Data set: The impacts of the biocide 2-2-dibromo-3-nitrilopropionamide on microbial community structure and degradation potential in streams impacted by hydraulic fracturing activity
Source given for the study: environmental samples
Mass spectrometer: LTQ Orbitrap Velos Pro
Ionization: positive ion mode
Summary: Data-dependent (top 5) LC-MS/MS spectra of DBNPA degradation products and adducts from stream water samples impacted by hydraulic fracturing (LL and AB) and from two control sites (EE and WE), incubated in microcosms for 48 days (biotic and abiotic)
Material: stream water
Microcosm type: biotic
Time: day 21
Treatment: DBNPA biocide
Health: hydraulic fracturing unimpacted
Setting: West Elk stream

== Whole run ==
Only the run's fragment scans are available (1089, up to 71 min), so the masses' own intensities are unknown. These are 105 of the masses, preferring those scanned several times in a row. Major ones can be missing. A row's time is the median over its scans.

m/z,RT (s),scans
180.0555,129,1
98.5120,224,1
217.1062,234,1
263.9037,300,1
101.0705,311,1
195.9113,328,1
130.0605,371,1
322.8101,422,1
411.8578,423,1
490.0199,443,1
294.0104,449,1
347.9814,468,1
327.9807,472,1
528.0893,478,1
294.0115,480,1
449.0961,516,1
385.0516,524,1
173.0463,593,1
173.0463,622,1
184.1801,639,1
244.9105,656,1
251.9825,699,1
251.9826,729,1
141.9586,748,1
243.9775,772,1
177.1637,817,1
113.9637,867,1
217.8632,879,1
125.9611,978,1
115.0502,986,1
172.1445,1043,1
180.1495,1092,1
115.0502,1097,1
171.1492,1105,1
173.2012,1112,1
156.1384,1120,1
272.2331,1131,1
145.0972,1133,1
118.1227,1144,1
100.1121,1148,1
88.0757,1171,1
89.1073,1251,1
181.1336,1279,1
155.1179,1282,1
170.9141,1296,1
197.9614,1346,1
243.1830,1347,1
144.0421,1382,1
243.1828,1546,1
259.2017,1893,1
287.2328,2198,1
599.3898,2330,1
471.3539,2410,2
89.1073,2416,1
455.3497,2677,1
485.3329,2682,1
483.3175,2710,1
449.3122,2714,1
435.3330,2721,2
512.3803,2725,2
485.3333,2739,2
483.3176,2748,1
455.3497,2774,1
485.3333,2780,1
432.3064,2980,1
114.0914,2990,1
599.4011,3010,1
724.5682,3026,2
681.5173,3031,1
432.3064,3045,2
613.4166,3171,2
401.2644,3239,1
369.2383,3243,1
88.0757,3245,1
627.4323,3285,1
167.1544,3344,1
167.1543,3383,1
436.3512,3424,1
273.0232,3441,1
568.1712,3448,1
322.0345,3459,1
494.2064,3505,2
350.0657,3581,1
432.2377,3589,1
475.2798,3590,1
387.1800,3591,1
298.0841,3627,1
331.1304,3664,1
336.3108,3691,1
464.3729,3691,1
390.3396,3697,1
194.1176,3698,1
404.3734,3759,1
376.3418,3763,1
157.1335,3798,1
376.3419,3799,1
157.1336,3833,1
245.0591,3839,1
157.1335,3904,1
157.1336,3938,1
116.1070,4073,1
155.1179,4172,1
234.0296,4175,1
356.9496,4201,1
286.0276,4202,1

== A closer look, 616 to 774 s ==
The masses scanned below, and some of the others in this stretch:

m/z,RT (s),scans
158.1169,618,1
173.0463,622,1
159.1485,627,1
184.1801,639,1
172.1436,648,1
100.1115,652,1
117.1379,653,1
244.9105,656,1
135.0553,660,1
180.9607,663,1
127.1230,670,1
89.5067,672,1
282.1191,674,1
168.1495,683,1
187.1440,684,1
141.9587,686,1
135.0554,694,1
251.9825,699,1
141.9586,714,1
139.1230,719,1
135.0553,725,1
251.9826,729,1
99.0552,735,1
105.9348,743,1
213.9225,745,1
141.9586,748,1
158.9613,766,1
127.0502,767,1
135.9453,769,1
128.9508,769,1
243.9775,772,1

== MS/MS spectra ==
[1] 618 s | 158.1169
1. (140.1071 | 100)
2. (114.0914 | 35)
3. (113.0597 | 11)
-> C8H16NO2+; most likely C8H15NO2 as [M+H]+. No structure assigned.
Fragment ions:
m/z 113.0597 C6H9O2+ (loss of C2H7N)
m/z 114.0914 C6H12NO+ (loss of C2H4O)
m/z 140.1071 C8H14NO+ (loss of H2O)

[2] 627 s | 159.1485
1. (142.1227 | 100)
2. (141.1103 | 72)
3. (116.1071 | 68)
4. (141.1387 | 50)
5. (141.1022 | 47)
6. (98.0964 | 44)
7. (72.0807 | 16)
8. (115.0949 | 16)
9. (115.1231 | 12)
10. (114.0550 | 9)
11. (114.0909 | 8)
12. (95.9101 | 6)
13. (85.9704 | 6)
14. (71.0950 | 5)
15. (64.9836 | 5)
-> C8H19N2O+; most likely C8H18N2O as [M+H]+. No structure assigned.
Fragment ions:
m/z 72.0807 C4H10N+ (loss of C4H9NO)
m/z 98.0964 C6H12N+ (loss of C2H7NO)
m/z 114.0909 C6H12NO+ (loss of C2H7N)
m/z 115.1231 C6H15N2+ (loss of C2H4O)
m/z 116.1071 C6H14NO+ (loss of C2H5N)
m/z 141.1387 C8H17N2+ (loss of H2O)
m/z 142.1227 C8H16NO+ (loss of NH3)

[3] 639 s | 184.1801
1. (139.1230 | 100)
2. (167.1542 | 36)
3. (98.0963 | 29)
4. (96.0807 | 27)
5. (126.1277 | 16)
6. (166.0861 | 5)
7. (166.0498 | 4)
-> C10H22N3+; most likely C10H21N3 as [M+H]+. No structure assigned.
Fragment ions:
m/z 96.0807 C6H10N+ (loss of C4H12N2)
m/z 98.0963 C6H12N+ (loss of C4H10N2)
m/z 126.1277 C8H16N+ (loss of C2H6N2)
m/z 139.1230 C8H15N2+ (loss of C2H7N)
m/z 167.1542 C10H19N2+ (loss of NH3)

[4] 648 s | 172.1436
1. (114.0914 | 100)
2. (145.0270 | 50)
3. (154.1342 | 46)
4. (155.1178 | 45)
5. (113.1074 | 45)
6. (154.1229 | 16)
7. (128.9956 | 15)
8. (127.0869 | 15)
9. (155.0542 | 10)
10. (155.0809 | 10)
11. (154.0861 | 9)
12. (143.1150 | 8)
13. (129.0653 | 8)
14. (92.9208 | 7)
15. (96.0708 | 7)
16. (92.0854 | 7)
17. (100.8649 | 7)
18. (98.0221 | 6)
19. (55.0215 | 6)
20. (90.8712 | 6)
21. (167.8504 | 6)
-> Ion formula probably C8H18N3O+.
Fragment ions:
m/z 113.1074 C6H13N2+ (loss of C2H5NO)
m/z 114.0914 C6H12NO+ (loss of C2H6N2)
m/z 127.0869 C6H11N2O+ (loss of C2H7N)
m/z 154.1342 C8H16N3+ (loss of H2O)
m/z 155.1178 C8H15N2O+ (loss of NH3)

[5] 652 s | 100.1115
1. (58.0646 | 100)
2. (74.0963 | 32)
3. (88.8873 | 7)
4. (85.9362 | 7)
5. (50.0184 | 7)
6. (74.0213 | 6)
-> C6H14N+; most likely C6H13N as [M+H]+. No structure assigned.
Fragment ions:
m/z 58.0646 C3H8N+ (loss of C3H6)
m/z 74.0963 C4H12N+ (loss of C2H2)

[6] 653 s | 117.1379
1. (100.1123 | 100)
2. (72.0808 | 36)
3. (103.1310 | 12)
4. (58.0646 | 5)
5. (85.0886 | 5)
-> C6H17N2+; most likely C6H16N2 as [M+H]+. No structure assigned. Class: Organonitrogen compounds.
Fragment ions:
m/z 58.0646 C3H8N+ (loss of C3H9N)
m/z 72.0808 C4H10N+ (loss of C2H7N)
m/z 100.1123 C6H14N+ (loss of NH3)

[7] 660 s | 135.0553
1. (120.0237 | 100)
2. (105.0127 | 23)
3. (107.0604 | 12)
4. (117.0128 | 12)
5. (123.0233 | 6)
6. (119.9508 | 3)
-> C7H7N2O+; most likely C7H6N2O as [M+H]+. No structure assigned. Some main peaks are unassigned, so the spectrum may be mixed.

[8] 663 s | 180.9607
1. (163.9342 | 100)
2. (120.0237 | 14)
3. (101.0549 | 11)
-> Ion formula C3H6BrN2O2+; adduct and structure open.
Fragment ions:
m/z 163.9342 C3H3BrNO2+ (loss of NH3)

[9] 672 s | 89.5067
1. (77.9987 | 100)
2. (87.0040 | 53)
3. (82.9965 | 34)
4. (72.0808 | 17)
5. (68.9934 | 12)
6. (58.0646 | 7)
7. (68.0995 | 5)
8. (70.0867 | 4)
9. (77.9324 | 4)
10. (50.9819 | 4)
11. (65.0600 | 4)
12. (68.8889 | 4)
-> Formula: undetermined. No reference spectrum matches.

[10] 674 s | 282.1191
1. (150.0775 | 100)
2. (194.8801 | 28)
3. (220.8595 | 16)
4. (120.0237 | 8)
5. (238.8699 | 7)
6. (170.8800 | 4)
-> Ion formula probably C11H16N5O4+.
Fragment ions:
m/z 150.0775 C6H8N5+ (loss of C5H8O4)

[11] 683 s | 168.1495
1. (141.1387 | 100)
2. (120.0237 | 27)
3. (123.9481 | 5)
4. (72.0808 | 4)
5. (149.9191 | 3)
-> C9H18N3+; most likely C9H17N3 as [M+H]+. No structure assigned.
Fragment ions:
m/z 141.1387 C8H17N2+ (loss of HCN)

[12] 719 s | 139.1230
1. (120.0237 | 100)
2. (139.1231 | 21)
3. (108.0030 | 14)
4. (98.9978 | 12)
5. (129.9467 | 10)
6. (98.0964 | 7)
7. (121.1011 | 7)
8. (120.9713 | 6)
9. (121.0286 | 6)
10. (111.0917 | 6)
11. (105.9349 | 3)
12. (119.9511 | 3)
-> Ion formula C8H15N2+; adduct and structure open. A better scan would help confirm this. Some main peaks are unassigned, so the spectrum may be mixed.

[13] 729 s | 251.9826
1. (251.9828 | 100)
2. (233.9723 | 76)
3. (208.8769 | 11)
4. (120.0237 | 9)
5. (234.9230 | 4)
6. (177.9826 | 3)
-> Neutral losses: H2O to 233.9723. Formula candidates: C8H8Cl2NO4+, score 0.13. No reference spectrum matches.

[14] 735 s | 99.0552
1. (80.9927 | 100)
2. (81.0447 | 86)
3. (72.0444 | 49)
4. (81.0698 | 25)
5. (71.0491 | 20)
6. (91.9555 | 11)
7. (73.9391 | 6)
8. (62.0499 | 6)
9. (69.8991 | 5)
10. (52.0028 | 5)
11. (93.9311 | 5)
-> C4H7N2O+; most likely C4H6N2O as [M+H]+. No structure assigned.

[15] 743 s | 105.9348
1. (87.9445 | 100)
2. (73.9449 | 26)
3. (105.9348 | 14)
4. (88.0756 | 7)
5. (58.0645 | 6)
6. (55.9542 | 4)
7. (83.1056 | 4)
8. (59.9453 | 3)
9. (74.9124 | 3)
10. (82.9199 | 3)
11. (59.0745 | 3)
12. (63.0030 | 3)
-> Likely inorganic or metal-containing ion.

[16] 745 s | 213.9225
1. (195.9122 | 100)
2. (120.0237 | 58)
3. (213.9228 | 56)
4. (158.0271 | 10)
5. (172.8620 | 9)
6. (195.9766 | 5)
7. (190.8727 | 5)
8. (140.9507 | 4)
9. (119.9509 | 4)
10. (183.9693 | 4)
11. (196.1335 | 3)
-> C5H3Cl3NO2+; most likely C5H2Cl3NO2 as [M+H]+. No structure assigned.
Possible structures for C5H2Cl3NO2 [M+H]+ (probability):
3,4,5-trichloro-1H-pyrrole-2-carboxylic acid, O=C(O)c1[nH]c(Cl)c(Cl)c1Cl: 0.27
3,4,5-trichloro-6-hydroxy-1H-pyridin-2-one, O=c1[nH]c(O)c(Cl)c(Cl)c1Cl: 0.14
3,5,6-trichloro-4-hydroxy-1H-pyridin-2-one, O=c1[nH]c(Cl)c(Cl)c(O)c1Cl: 0.04
other: 0.55
Fragment ions:
m/z 140.9507 C3H3Cl2O2+ (loss of C2ClN)
m/z 195.9122 C5HCl3NO+ (loss of H2O)
m/z 213.9228 C5H3Cl3NO2+ (precursor)

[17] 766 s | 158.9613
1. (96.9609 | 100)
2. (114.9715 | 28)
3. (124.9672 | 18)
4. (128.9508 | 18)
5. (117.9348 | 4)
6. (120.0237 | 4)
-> Likely salt cluster ion.

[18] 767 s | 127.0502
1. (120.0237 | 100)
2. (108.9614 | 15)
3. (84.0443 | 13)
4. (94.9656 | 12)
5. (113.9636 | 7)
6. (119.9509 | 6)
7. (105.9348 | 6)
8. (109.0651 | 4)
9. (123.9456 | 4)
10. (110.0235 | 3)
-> C5H7N2O2+; most likely C5H6N2O2 as [M+H]+. No structure assigned. Some main peaks are unassigned, so the spectrum may be mixed.

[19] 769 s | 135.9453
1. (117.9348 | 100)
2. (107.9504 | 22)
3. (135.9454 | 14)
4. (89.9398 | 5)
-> Likely inorganic or metal-containing ion.

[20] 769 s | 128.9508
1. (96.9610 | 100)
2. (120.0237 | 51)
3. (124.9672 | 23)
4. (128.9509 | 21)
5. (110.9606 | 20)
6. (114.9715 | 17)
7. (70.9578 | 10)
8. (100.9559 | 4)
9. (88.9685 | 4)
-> Likely inorganic or metal-containing ion.

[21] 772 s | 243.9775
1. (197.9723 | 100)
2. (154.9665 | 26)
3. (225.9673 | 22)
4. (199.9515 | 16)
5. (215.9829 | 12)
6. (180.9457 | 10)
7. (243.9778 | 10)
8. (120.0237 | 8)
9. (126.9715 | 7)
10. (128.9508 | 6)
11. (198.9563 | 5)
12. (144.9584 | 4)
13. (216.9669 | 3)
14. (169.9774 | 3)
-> Likely inorganic or metal-containing ion.

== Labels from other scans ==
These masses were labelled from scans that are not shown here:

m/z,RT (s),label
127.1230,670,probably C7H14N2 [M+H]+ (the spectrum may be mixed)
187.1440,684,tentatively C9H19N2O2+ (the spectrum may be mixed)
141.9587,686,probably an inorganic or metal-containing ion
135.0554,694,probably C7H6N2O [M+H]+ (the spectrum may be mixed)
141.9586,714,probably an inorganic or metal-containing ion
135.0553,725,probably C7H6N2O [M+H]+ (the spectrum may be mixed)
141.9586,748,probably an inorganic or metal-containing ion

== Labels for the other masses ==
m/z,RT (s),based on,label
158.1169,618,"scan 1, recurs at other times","probably C8H15NO2 [M+H]+ (perhaps background, or a peak's tail)"
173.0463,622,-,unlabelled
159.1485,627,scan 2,probably C8H18N2O [M+H]+
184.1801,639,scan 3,probably C10H21N3 [M+H]+
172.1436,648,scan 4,tentatively C8H18N3O+
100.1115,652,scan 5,probably C6H13N [M+H]+
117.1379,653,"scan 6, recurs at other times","probably C6H16N2 [M+H]+ (perhaps background, or a peak's tail)"
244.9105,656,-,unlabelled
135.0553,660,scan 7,probably C7H6N2O [M+H]+ (the spectrum may be mixed)
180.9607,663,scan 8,C3H6BrN2O2+
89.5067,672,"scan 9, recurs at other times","unlabelled (perhaps background, or a peak's tail)"
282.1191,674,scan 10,tentatively C11H16N5O4+
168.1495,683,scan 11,probably C9H17N3 [M+H]+
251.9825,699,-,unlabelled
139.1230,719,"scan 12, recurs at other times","probably C8H15N2+ (the spectrum may be mixed) (perhaps background, or a peak's tail)"
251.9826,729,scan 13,unlabelled
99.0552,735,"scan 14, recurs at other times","probably C4H6N2O [M+H]+ (perhaps background, or a peak's tail)"
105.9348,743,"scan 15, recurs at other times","probably an inorganic or metal-containing ion (perhaps background, or a peak's tail)"
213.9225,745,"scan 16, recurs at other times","probably C5H2Cl3NO2 [M+H]+ (perhaps background, or a peak's tail)"
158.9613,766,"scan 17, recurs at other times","probably a salt cluster ion (perhaps background, or a peak's tail)"
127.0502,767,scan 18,probably C5H6N2O2 [M+H]+ (the spectrum may be mixed)
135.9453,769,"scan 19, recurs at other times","probably an inorganic or metal-containing ion (perhaps background, or a peak's tail)"
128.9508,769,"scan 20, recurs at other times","probably an inorganic or metal-containing ion (perhaps background, or a peak's tail)"
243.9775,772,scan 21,probably an inorganic or metal-containing ion